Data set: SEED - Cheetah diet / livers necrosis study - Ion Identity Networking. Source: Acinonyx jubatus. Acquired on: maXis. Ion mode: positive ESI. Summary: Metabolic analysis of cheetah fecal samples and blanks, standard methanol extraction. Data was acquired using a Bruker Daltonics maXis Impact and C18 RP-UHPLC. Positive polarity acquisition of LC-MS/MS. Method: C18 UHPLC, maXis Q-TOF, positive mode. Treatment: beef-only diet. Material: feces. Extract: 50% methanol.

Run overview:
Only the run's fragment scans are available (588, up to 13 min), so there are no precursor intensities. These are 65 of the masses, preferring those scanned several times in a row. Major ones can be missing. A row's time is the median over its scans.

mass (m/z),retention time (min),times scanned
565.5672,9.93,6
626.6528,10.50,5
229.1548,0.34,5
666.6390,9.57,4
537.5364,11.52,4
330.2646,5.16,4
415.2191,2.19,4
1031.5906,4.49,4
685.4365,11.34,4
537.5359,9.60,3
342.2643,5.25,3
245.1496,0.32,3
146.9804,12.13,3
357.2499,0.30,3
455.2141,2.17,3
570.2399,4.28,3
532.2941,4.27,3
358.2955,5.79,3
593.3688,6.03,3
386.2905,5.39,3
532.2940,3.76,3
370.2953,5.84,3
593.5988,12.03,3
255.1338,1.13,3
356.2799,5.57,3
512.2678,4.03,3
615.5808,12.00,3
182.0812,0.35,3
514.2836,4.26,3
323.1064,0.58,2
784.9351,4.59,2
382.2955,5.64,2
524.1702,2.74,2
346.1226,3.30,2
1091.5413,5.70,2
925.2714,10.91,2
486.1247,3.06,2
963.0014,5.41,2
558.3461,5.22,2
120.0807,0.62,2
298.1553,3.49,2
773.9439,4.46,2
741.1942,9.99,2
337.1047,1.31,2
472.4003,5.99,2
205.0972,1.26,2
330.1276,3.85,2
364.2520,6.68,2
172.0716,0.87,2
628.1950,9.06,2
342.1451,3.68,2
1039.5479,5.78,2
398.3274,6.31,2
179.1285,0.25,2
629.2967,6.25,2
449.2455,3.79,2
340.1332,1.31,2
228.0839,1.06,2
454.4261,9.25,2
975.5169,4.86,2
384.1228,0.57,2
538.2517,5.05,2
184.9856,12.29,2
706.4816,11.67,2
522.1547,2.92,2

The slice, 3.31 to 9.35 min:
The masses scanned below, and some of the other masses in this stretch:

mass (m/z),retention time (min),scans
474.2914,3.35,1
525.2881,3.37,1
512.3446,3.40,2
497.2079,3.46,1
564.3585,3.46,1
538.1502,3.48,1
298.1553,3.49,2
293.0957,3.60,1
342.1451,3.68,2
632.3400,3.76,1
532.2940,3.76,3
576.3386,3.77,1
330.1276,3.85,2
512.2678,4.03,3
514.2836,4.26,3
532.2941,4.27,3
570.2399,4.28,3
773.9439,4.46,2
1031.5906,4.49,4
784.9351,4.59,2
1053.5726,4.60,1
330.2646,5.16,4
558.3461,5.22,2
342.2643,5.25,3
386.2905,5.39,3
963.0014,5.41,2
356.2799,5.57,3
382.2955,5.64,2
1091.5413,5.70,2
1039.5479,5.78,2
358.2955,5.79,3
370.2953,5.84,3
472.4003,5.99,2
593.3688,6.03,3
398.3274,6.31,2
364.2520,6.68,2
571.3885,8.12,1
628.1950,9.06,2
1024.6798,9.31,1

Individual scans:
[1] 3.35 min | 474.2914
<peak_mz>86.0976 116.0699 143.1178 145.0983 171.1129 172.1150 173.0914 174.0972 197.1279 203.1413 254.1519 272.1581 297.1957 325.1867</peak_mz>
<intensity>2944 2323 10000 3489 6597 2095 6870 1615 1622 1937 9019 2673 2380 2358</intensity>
Likely formula C21H39N5O7 ([M+H]+, ion C21H40N5O7+). Likely class: Carboxylic acids and derivatives.
Peak formulas, by exact mass: 325.1867 C15H25N4O4+; 297.1957 C19H25N2O+; 203.1413 C12H17N3+•; 197.1279 C10H17N2O2+; 173.0914 C7H13N2O3+; 171.1129 C8H15N2O2+; 143.1178 C7H15N2O+; 116.0699 C5H10NO2+

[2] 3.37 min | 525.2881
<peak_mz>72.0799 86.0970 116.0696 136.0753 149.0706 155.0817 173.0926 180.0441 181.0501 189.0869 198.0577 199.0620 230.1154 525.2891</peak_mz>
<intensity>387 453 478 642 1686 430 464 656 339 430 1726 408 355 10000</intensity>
Fragments with one fitting formula: 173.0926 C7H13N2O3+, 155.0817 C7H11N2O2+, 136.0753 C8H10NO+, 86.0970 C5H12N+. Commonly read as 136.0753 (tyrosine immonium), 86.0970 (leucine or isoleucine immonium), though other structures fit.

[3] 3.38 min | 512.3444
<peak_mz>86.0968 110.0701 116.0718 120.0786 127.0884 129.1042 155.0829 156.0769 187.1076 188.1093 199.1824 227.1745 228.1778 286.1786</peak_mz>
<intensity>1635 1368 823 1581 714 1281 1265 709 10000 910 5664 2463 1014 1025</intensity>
Best ion formula, uncertain: C25H46N5O6+.
Peak formulas, by exact mass: 227.1745 C12H23N2O2+; 187.1076 C8H15N2O3+; 156.0769 C6H10N3O2+; 86.0968 C5H12N+

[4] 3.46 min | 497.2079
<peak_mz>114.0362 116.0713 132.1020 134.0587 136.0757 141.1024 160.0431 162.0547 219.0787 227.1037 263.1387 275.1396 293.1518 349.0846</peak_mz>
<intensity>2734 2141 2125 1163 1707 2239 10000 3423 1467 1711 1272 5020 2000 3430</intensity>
Fragments with one fitting formula: 141.1024 C7H13N2O+, 136.0757 C8H10NO+, 132.1020 C6H14NO2+. Commonly read as 136.0757 (tyrosine immonium), though other structures fit.

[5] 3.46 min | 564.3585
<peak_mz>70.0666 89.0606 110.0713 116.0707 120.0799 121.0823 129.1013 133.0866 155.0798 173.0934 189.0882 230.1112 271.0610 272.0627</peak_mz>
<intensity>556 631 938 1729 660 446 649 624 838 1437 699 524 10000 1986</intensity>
Composition C24H54NO13+; not identified further. This scan alone may not settle the call.

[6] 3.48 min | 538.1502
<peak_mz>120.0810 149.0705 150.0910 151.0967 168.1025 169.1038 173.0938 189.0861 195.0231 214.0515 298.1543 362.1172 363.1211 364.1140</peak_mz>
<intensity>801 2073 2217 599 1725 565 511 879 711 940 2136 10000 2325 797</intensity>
Losses from the precursor: C6H8O6 to 362.1172. Fragments with one fitting formula: 168.1025 C9H14NO2+, 150.0910 C9H12NO+, 120.0810 C8H10N+.

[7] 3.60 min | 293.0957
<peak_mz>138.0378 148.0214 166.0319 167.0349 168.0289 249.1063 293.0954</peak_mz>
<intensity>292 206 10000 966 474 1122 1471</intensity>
Best ion formula, uncertain: C14H17N2O3S+.
Peak formulas, by exact mass: 293.0954 precursor; 249.1063 C13H17N2OS+; 166.0319 C8H8NOS+

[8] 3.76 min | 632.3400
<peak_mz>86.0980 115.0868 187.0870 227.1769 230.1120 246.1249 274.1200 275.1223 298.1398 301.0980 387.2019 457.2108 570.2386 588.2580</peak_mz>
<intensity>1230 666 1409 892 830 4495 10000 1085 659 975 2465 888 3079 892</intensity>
Tentatively CCC(C)C(NC(=O)C(CC(C)C)NC(=O)C(Cc1c[nH]c2ccccc12)NC(=O)C(N)CO)C(=O)NC(CC(N)=O)C(=O)O or a related isomer (C30H45N7O8, [M+H]+).
Possible structures for C30H45N7O8 [M+H]+ (probability): CCC(C)C(NC(=O)C(CC(C)C)NC(=O)C(Cc1c[nH]c2ccccc12)NC(=O)C(N)CO)C(=O)NC(CC(N)=O)C(=O)O (0.13); CC(C)CC(NC(=O)C(CC(C)C)NC(=O)C(Cc1c[nH]c2ccccc12)NC(=O)C(N)CO)C(=O)NC(CC(N)=O)C(=O)O (in silico) (0.04); none of these (0.83)
Peak formulas, by exact mass: 301.0980 C19H13N2O2+; 298.1398 C13H20N3O5+; 274.1200 C16H18O4+•; 246.1249 C15H18O3+•; 187.0870 C11H11N2O+; 115.0868 C5H11N2O+

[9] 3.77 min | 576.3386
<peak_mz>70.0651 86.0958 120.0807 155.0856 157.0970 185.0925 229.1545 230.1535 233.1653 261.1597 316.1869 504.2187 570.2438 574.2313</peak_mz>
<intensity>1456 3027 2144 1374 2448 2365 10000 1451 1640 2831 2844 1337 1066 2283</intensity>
Likely formula C29H45N5O7 ([M+H]+, ion C29H46N5O7+). This scan alone may not settle the call.
Peak formulas, by exact mass: 316.1869 C14H26N3O5+; 261.1597 C15H21N2O2+; 233.1653 C14H21N2O+; 230.1535 C15H20NO+; 229.1545 C11H21N2O3+; 185.0925 C8H13N2O3+; 157.0970 C7H13N2O2+; 155.0856 C12H11+; 120.0807 C8H10N+; 86.0958 C5H12N+; 70.0651 C4H8N+

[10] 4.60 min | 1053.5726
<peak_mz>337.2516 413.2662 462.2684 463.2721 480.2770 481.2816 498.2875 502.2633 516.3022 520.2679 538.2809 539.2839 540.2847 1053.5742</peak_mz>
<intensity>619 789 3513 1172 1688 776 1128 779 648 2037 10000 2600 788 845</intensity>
Composition C52H90N2NaO14S2+; not identified further. Much of the strong signal is not assigned to this ion.

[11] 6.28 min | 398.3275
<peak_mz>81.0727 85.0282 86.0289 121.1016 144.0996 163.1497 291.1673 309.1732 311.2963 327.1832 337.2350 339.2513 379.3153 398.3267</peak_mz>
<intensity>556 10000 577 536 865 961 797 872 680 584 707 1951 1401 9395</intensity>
Composition C23H44NO4+; not identified further. This scan alone may not settle the call.
Peak formulas, by exact mass: 398.3267 precursor; 121.1016 C9H13+; 85.0282 C4H5O2+

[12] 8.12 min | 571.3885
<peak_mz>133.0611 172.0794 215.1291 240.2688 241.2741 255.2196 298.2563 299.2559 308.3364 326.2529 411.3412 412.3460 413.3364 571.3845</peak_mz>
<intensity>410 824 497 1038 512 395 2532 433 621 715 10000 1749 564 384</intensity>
Best ion formula, uncertain: C29H55N4O5S+.
Peak formulas, by exact mass: 571.3845 precursor; 413.3364 C23H45N2O4+; 411.3412 C24H47N2OS+; 298.2563 C18H36NS+; 240.2688 C16H34N+; 215.1291 C12H15N4+; 172.0794 C8H14NOS+; 133.0611 C4H9N2O3+

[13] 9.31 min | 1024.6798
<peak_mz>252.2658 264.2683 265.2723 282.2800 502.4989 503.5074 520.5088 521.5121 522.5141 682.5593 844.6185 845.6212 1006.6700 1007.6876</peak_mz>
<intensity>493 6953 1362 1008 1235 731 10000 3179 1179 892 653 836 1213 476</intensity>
Composition C52H98NO18+; not identified further. Much of the strong signal is not assigned to this ion.

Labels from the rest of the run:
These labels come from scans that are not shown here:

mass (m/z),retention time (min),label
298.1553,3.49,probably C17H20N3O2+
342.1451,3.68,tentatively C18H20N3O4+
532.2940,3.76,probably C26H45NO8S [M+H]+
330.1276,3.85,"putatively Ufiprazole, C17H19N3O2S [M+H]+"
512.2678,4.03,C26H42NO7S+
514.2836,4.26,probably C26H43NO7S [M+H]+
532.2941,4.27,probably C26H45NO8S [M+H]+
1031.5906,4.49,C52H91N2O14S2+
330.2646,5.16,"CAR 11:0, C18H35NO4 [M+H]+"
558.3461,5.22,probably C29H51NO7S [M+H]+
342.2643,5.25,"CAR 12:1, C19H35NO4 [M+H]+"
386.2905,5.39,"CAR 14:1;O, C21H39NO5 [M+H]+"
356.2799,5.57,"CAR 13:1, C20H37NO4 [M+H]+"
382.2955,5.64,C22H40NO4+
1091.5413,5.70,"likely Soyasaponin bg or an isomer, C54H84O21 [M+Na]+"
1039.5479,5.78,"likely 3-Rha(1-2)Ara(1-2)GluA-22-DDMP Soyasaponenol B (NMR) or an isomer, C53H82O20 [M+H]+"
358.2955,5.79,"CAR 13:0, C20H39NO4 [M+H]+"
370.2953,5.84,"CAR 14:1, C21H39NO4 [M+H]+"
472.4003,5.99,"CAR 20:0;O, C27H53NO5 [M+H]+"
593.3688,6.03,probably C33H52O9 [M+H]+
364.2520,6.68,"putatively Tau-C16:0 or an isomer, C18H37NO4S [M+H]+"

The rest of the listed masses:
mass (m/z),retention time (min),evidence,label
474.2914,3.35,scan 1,probably C21H39N5O7 [M+H]+
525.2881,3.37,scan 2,no label
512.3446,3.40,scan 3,tentatively C25H46N5O6+
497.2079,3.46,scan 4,no label
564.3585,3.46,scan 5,probably C24H54NO13+
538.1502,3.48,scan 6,no label
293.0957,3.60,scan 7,tentatively C14H17N2O3S+
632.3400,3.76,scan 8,"tentatively CCC(C)C(NC(=O)C(CC(C)C)NC(=O)C(Cc1c[nH]c2ccccc12)NC(=O)C(N)CO)C(=O)NC(CC(N)=O)C(=O)O or an isomer, C30H45N7O8 [M+H]+"
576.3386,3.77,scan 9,probably C29H45N5O7 [M+H]+
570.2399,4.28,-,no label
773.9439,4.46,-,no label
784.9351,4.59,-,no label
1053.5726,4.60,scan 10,probably C52H90N2NaO14S2+ (the spectrum may be mixed)
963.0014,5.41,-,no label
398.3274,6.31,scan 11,probably C23H44NO4+
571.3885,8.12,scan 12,tentatively C29H55N4O5S+
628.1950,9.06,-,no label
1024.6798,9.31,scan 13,probably C52H98NO18+ (the spectrum may be mixed)